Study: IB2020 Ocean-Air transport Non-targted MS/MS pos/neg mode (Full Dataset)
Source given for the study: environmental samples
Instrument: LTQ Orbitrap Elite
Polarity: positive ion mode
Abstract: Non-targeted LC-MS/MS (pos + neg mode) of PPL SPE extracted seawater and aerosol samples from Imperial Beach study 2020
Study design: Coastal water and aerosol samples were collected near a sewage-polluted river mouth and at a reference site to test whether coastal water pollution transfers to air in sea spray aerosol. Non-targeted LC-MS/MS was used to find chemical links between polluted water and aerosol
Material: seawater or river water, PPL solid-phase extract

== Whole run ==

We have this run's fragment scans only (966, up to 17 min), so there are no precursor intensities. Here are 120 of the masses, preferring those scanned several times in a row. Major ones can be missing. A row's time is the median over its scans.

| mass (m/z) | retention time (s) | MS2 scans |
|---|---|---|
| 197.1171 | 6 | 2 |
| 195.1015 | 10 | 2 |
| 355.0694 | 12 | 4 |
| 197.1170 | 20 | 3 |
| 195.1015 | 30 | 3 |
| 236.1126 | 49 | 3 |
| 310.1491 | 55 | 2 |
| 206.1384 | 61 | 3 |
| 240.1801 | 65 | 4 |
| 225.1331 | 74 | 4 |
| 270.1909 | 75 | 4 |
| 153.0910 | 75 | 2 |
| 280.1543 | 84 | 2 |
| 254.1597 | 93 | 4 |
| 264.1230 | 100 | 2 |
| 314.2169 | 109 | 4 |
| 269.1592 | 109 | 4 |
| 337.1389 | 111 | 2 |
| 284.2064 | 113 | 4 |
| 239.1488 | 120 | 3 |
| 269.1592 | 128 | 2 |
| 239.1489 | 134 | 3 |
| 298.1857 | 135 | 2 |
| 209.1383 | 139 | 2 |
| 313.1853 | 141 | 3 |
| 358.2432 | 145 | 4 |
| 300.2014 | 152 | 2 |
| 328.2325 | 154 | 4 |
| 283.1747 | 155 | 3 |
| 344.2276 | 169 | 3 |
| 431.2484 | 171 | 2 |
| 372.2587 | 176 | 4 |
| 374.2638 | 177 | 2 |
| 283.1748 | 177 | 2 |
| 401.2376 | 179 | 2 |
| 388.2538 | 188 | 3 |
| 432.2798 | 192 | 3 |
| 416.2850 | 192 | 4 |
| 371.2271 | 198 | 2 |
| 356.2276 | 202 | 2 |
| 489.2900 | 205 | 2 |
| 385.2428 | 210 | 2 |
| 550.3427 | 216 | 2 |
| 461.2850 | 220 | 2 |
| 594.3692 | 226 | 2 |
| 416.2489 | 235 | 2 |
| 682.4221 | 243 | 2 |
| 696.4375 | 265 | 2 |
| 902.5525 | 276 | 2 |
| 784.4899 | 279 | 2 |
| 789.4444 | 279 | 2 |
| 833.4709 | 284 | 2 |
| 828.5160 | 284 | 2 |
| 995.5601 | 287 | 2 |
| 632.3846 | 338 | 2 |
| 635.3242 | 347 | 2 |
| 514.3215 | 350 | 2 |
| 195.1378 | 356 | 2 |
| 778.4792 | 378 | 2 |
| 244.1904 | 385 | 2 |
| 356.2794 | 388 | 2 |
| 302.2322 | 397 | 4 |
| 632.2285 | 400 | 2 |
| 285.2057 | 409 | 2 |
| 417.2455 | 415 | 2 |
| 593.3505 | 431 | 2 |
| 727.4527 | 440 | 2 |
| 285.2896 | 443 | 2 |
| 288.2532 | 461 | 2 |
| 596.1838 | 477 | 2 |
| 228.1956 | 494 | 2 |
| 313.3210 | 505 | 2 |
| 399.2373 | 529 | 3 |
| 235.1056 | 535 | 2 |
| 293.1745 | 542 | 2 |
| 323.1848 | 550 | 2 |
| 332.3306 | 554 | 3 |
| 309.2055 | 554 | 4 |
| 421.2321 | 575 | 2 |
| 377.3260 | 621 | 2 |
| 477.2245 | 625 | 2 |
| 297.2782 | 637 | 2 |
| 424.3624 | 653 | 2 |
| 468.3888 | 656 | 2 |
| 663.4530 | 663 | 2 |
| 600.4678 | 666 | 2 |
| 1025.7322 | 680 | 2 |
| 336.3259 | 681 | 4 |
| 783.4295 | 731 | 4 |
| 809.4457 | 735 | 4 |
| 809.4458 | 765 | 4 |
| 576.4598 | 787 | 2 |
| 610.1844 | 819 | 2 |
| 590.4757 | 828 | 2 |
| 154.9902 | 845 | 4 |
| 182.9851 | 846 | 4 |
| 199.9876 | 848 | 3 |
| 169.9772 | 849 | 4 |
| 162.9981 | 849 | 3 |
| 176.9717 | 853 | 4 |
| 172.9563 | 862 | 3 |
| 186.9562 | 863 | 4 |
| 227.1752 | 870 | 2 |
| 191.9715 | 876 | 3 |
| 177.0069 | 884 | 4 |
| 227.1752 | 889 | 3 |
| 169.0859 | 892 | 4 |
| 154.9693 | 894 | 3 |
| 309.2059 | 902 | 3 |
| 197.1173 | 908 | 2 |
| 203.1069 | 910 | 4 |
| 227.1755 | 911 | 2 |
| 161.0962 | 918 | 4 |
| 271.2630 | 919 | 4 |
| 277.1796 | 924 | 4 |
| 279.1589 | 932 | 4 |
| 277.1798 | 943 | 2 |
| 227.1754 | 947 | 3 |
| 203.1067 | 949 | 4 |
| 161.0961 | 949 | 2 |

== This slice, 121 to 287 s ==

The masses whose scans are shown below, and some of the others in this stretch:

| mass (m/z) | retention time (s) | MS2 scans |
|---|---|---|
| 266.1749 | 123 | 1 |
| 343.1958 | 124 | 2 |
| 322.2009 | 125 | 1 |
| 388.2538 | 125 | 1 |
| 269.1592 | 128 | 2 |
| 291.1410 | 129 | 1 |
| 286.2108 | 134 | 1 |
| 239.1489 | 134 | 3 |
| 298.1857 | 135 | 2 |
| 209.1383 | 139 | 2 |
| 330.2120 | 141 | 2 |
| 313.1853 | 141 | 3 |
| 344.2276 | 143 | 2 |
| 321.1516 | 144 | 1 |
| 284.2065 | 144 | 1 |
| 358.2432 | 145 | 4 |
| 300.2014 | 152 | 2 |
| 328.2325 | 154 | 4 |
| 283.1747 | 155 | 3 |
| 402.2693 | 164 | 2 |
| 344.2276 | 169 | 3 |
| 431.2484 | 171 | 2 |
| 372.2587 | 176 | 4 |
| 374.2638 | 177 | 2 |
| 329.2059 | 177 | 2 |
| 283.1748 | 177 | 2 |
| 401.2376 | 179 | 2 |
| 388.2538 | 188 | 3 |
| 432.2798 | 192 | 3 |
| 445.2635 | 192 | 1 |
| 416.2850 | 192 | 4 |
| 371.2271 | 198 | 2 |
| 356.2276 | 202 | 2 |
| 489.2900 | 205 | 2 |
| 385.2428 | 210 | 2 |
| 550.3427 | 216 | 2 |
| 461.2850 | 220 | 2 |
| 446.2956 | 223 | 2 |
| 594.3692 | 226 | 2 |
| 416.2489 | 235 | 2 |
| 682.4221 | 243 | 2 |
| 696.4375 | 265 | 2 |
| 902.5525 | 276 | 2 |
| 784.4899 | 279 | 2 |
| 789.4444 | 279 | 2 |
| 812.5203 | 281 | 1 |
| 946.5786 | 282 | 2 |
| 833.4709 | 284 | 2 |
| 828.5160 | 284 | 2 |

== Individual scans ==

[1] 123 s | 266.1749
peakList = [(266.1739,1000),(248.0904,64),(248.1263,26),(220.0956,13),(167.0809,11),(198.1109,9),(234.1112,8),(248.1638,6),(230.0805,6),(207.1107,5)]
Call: Best ion formula, uncertain: C15H24NO3+. This scan alone may not settle the call.

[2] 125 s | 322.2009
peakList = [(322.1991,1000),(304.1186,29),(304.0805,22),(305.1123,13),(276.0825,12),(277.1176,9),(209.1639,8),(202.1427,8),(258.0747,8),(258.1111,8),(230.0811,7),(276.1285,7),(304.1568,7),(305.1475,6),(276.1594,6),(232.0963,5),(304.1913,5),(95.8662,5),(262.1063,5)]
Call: Best ion formula, uncertain: C18H28NO4+.

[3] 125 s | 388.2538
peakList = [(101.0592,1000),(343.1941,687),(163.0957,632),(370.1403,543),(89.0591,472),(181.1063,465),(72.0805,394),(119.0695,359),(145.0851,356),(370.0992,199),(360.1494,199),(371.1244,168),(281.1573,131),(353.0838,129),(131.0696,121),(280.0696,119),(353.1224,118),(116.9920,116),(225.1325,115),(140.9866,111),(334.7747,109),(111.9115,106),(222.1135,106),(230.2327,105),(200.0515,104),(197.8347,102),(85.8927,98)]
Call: Best ion formula, uncertain: C16H38NO9+.
Annotated peaks:
- 89.0591: C4H9O2+
- 101.0592: C5H9O2+
- 119.0695: C5H11O3+
- 131.0696: C6H11O3+
- 145.0851: C7H13O3+
- 163.0957: C7H15O4+
- 181.1063: C7H17O5+
- 225.1325: C9H21O6+
- 343.1941: C14H31O9+

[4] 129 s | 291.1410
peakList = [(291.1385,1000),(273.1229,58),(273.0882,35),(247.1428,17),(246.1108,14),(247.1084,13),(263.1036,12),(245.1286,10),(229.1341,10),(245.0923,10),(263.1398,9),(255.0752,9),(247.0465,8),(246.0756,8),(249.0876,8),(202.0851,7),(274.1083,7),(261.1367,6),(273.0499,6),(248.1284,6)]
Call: Ion formula C11H24NaO7+; adduct and structure open. This ion alone may not settle the call.

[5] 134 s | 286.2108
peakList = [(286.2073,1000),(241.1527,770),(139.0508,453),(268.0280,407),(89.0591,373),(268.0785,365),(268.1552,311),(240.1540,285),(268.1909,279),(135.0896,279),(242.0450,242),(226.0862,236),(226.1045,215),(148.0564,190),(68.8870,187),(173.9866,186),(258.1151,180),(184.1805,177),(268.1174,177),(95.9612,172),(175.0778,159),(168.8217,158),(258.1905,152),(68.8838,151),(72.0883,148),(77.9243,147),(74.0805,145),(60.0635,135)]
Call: Mass differences fit C2H7N to 241.1527. By mass alone: 89.0591 C4H9O2+. Possible markers: 89.0591 (polyethylene glycol unit). No formula scored well. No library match.

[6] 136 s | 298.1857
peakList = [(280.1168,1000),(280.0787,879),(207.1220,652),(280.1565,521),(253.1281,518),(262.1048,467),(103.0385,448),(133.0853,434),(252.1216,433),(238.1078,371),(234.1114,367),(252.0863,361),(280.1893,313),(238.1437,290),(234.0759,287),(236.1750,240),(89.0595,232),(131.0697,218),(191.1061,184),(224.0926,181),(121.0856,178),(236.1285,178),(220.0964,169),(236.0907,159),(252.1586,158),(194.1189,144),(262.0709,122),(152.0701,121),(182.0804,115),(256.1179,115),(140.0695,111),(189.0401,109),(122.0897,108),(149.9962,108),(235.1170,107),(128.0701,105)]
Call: Ion formula C12H28NO7+; adduct and structure open. This scan alone may not settle the call.

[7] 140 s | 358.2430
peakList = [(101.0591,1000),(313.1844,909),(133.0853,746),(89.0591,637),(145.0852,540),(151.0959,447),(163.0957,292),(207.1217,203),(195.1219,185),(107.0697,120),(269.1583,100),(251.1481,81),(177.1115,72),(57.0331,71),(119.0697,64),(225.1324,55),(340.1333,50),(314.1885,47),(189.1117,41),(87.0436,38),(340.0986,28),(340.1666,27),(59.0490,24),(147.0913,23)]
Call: Ion C15H36NO8+, likely [M+NH4]+ of C15H32O8; structure open.
Annotated peaks:
- 57.0331: C3H5O+
- 89.0591: C4H9O2+
- 101.0591: C5H9O2+
- 107.0697: C4H11O3+
- 119.0697: C5H11O3+
- 133.0853: C6H13O3+
- 145.0852: C7H13O3+
- 151.0959: C6H15O4+
- 163.0957: C7H15O4+
- 177.1115: C8H17O4+
- 189.1117: C9H17O4+
- 195.1219: C8H19O5+
- 225.1324: C9H21O6+
- 269.1583: C11H25O7+
- 313.1844: C13H29O8+

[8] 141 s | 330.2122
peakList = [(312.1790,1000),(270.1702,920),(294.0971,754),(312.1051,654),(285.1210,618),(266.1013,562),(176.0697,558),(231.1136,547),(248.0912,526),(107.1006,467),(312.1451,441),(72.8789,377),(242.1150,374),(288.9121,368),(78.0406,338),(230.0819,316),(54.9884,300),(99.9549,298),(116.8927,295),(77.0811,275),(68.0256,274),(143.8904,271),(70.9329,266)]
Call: Best ion formula, uncertain: C13H32NO8+. This ion alone may not settle the call.

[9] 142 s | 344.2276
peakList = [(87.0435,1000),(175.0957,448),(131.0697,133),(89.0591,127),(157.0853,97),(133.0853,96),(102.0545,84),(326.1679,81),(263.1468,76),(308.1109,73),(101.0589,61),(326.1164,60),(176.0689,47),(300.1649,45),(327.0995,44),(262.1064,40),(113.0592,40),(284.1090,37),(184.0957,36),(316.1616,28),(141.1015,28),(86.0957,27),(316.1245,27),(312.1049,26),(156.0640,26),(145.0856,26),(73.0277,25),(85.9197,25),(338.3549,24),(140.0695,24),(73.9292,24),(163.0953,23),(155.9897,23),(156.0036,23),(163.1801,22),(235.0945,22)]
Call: [M+NH4]+ of C14H30O8, probably heptaethylene glycol, OCCOCCOCCOCCOCCOCCOCCO. Likely class: Organooxygen compounds.
Annotated peaks:
- 87.0435: C4H7O2+
- 89.0591: C4H9O2+ (piece *CCOCCO)
- 101.0589: C5H9O2+
- 113.0592: C6H9O2+
- 131.0697: C6H11O3+
- 133.0853: C6H13O3+ (piece *CCOCCOCCO)
- 157.0853: C8H13O3+
- 175.0957: C8H15O4+
- 263.1468: C12H23O6+
Possible structures for C14H30O8 [M+NH4]+ (probability):
- heptaethylene glycol, OCCOCCOCCOCCOCCOCCOCCO 78%
- not listed 22%

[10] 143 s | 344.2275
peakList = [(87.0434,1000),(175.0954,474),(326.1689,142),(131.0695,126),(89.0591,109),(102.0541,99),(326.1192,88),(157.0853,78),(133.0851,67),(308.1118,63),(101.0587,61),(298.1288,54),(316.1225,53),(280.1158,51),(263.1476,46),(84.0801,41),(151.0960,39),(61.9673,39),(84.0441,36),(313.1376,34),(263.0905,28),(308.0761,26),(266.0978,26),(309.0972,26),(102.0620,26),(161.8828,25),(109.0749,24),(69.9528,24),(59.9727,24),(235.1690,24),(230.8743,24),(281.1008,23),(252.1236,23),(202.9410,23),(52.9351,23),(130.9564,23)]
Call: Best ion formula, uncertain: C14H34NO8+.
Annotated peaks:
- 87.0434: C4H7O2+
- 89.0591: C4H9O2+
- 101.0587: C5H9O2+
- 131.0695: C6H11O3+
- 133.0851: C6H13O3+
- 157.0853: C8H13O3+
- 175.0954: C8H15O4+
- 263.1476: C12H23O6+

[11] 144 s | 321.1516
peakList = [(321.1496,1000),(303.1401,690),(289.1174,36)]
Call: Mass differences fit H2O to 303.1401. Formula candidates: C18H25O3S+, score 0.86. If right, neutral C18H24O3S, [M+H]+. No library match.

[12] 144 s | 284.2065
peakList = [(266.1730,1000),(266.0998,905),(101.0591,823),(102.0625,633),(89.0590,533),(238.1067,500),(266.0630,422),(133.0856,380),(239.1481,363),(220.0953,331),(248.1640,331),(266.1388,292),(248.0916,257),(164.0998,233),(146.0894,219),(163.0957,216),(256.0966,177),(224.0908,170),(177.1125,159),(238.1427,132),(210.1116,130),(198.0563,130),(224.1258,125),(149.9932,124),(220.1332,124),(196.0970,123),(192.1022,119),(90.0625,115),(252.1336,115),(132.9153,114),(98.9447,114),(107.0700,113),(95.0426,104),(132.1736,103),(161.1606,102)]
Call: Ion formula C12H30NO6+; adduct and structure open. This scan alone may not settle the call.

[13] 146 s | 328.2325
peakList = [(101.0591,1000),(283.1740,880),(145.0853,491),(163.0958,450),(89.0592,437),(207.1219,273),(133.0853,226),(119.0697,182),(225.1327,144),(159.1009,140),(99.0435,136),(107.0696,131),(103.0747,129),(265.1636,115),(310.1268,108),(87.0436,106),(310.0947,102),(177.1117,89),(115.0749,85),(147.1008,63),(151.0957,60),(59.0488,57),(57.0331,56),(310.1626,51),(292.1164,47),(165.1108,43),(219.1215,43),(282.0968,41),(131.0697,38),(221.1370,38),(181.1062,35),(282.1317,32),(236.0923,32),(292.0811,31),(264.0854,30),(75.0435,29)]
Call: Ion C14H34NO7+, likely [M+NH4]+ of C14H30O7; structure open.
Annotated peaks:
- 57.0331: C3H5O+
- 59.0488: C3H7O+
- 87.0436: C4H7O2+
- 89.0592: C4H9O2+
- 99.0435: C5H7O2+
- 101.0591: C5H9O2+
- 103.0747: C5H11O2+
- 107.0696: C4H11O3+
- 115.0749: C6H11O2+
- 119.0697: C5H11O3+
- 133.0853: C6H13O3+
- 145.0853: C7H13O3+
- 147.1008: C7H15O3+
- 151.0957: C6H15O4+
- 159.1009: C8H15O3+
- 163.0958: C7H15O4+
- 165.1108: C7H17O4+
- 177.1117: C8H17O4+
- 225.1327: C9H21O6+
- 265.1636: C12H25O6+
- 283.1740: C12H27O7+

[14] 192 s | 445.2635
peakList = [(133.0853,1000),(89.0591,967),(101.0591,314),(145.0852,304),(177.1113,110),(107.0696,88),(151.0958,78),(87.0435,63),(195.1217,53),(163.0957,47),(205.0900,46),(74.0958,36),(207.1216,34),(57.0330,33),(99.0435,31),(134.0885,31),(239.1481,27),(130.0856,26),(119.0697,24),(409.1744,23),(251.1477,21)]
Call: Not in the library, but it fragments like undecaethylene glycol (OCCOCCOCCOCCOCCOCCOCCOCCOCCOCCOCCO) offset by -58.0419 = -C3H6O. Ion C19H41O11+, neutral C19H40O11. The scaffold is a hypothesis.
Annotated peaks:
- 87.0435: C4H7O2+
- 89.0591: C4H9O2+
- 107.0696: C4H11O3+
- 119.0697: C5H11O3+
- 133.0853: C6H13O3+
- 163.0957: C7H15O4+
- 177.1113: C8H17O4+
- 207.1216: C9H19O5+
- 239.1481: C10H23O6+

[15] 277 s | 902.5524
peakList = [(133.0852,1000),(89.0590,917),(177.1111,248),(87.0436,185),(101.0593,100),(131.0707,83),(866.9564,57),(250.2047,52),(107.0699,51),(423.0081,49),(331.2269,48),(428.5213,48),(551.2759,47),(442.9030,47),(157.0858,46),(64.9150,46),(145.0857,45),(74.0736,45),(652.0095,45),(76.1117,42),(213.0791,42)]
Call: Best ion formula, uncertain: C39H84NO21+.
Annotated peaks:
- 87.0436: C4H7O2+
- 89.0590: C4H9O2+
- 101.0593: C5H9O2+
- 107.0699: C4H11O3+
- 133.0852: C6H13O3+
- 145.0857: C7H13O3+
- 157.0858: C8H13O3+
- 177.1111: C8H17O4+

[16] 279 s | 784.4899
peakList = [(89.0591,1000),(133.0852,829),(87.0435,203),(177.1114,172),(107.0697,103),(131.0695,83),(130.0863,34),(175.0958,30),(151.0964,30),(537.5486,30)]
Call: [M+NH4]+ of C34H70O18, probably HO-PEG17-OH, OCCOCCOCCOCCOCCOCCOCCOCCOCCOCCOCCOCCOCCOCCOCCOCCOCCO. Likely class: Organooxygen compounds.
Annotated peaks:
- 87.0435: C4H7O2+
- 89.0591: C4H9O2+ (piece *CCOCCO)
- 107.0697: C4H11O3+ (piece *OCCOCCO)
- 131.0695: C6H11O3+
- 133.0852: C6H13O3+ (piece *CCOCCOCCO)
- 177.1114: C8H17O4+ (piece *CCOCCOCCOCCO)
Possible structures for C34H70O18 [M+NH4]+ (probability):
- HO-PEG17-OH, OCCOCCOCCOCCOCCOCCOCCOCCOCCOCCOCCOCCOCCOCCOCCOCCOCCO 86%
- not listed 14%

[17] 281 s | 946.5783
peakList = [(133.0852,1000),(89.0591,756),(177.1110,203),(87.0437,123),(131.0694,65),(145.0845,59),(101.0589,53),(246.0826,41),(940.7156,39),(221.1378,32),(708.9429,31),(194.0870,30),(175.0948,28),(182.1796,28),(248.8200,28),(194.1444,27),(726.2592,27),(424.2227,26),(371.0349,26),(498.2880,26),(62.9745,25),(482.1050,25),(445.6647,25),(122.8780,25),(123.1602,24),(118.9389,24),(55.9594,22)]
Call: Ion C41H88NO22+, likely [M+NH4]+ of C41H84O22; structure open.
Annotated peaks:
- 87.0437: C4H7O2+
- 89.0591: C4H9O2+
- 101.0589: C5H9O2+
- 131.0694: C6H11O3+
- 133.0852: C6H13O3+
- 145.0845: C7H13O3+
- 177.1110: C8H17O4+

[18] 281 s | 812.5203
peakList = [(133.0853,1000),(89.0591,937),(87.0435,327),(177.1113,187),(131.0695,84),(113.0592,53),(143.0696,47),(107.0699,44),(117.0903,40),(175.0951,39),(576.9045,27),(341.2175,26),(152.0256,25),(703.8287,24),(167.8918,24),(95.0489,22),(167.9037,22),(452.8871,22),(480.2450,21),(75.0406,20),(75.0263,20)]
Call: Ion C36H78NO18+, likely [M+NH4]+ of C36H74O18; structure open. Likely class: Organooxygen compounds.
Annotated peaks:
- 87.0435: C4H7O2+
- 89.0591: C4H9O2+
- 107.0699: C4H11O3+
- 113.0592: C6H9O2+
- 117.0903: C6H13O2+
- 131.0695: C6H11O3+
- 133.0853: C6H13O3+
- 143.0696: C7H11O3+
- 177.1113: C8H17O4+

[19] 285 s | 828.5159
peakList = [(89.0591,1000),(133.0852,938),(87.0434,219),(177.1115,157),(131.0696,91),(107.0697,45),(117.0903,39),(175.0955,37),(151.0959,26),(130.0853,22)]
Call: [M+NH4]+ of C36H74O19, probably OCCOCCOCCOCCOCCOCCOCCOCCOCCOCCOCCOCCOCCOCCOCCOCCOCCOCCO. Likely class: Organooxygen compounds.
Annotated peaks:
- 87.0434: C4H7O2+
- 89.0591: C4H9O2+ (piece *CCOCCO)
- 107.0697: C4H11O3+ (piece *OCCOCCO)
- 131.0696: C6H11O3+
- 133.0852: C6H13O3+ (piece *CCOCCOCCO)
- 177.1115: C8H17O4+ (piece *CCOCCOCCOCCO)
Possible structures for C36H74O19 [M+NH4]+ (probability):
- OCCOCCOCCOCCOCCOCCOCCOCCOCCOCCOCCOCCOCCOCCOCCOCCOCCOCCO 70%
- not listed 30%

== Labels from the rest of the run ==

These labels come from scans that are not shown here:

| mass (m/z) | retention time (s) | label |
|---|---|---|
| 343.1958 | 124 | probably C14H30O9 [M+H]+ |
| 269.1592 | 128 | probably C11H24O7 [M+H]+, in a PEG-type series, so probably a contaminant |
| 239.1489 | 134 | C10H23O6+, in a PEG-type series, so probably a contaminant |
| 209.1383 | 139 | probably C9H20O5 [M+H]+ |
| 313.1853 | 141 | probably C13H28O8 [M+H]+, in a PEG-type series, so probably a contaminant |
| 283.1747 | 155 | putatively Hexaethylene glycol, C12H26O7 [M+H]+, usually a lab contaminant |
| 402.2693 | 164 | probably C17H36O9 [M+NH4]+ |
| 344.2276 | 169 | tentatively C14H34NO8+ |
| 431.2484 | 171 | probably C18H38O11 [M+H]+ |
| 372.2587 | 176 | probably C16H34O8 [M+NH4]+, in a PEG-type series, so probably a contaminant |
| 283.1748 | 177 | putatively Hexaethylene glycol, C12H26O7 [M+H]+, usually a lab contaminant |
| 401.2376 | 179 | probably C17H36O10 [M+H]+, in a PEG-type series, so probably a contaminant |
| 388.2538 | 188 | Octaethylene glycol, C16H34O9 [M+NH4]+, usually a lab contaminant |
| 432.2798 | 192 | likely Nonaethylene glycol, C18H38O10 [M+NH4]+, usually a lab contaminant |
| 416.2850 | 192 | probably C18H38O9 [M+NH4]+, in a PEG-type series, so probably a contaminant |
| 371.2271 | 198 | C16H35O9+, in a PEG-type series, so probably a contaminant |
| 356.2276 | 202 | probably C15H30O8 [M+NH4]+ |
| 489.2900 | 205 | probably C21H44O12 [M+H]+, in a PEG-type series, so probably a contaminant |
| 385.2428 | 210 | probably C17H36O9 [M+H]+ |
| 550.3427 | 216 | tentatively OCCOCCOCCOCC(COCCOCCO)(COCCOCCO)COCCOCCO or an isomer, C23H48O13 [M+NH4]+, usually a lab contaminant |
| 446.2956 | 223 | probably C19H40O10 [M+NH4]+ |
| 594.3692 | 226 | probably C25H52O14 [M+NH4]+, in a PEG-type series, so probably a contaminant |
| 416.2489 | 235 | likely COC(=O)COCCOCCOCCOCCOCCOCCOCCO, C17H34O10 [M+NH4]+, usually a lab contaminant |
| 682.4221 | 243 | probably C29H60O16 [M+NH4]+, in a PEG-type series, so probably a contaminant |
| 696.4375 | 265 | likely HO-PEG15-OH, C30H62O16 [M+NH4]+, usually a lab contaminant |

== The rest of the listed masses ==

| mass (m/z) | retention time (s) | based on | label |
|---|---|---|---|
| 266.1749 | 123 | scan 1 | tentatively C15H24NO3+ |
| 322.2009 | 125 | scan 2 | tentatively C18H28NO4+ |
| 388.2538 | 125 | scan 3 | tentatively C16H38NO9+ |
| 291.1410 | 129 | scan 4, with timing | probably [M+Na]+ of the molecule that gives 269.1592 (C11H24O7), in a PEG-type series, so probably a contaminant |
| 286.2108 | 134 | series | likely a PEG-type polymer or detergent, one of a series with steps of C2H4O |
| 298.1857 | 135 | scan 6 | probably C12H28NO7+ |
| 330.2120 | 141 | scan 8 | tentatively C13H32NO8+ |
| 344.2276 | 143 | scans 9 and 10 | likely heptaethylene glycol, C14H30O8 [M+NH4]+, usually a lab contaminant |
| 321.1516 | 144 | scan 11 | not assigned |
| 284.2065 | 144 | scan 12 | probably C12H30NO6+, in a PEG-type series, so probably a contaminant |
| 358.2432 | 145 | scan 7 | probably C15H32O8 [M+NH4]+ |
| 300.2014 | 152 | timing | probably [M+NH4]+ of the molecule that gives 283.1747 (putatively Hexaethylene glycol), usually a lab contaminant |
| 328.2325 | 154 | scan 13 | probably C14H30O7 [M+NH4]+, in a PEG-type series, so probably a contaminant |
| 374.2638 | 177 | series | likely a PEG-type polymer or detergent, one of a series with steps of C2H4O |
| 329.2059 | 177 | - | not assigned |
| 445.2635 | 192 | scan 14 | C19H41O11+, in a PEG-type series, so probably a contaminant |
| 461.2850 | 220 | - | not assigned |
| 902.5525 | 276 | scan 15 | tentatively C39H84NO21+, in a PEG-type series, so probably a contaminant |
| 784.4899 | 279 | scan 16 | likely HO-PEG17-OH, C34H70O18 [M+NH4]+, usually a lab contaminant |
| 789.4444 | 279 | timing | probably [M+Na]+ of the molecule that gives 784.4899 (likely HO-PEG17-OH), usually a lab contaminant |
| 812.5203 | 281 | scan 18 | probably C36H74O18 [M+NH4]+ |
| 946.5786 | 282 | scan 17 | probably C41H84O22 [M+NH4]+, in a PEG-type series, so probably a contaminant |
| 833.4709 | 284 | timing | probably [M+Na]+ of the molecule that gives 828.5160 (C36H74O19), usually a lab contaminant |
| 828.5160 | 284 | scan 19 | likely OCCOCCOCCOCCOCCOCCOCCOCCOCCOCCOCCOCCOCCOCCOCCOCCOCCOCCO, C36H74O19 [M+NH4]+, usually a lab contaminant |

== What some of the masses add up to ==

- At 128 s, 2 masses probably come from one molecule, C11H24O7, in a PEG-type series, so probably a contaminant: 269.1592 [M+H]+ and 291.1410 [M+Na]+.
- At 155 s, 2 masses probably come from one molecule, putatively Hexaethylene glycol (C12H26O7), usually a lab contaminant: 283.1747 [M+H]+ and 300.2014 [M+NH4]+.
- At 279 s, 2 masses probably come from one molecule, likely HO-PEG17-OH (C34H70O18), usually a lab contaminant: 784.4899 [M+NH4]+ and 789.4444 [M+Na]+.
- At 284 s, 2 masses probably come from one molecule, likely OCCOCCOCCOCCOCCOCCOCCOCCOCCOCCOCCOCCOCCOCCOCCOCCOCCOCCO (C36H74O19), usually a lab contaminant: 828.5160 [M+NH4]+ and 833.4709 [M+Na]+.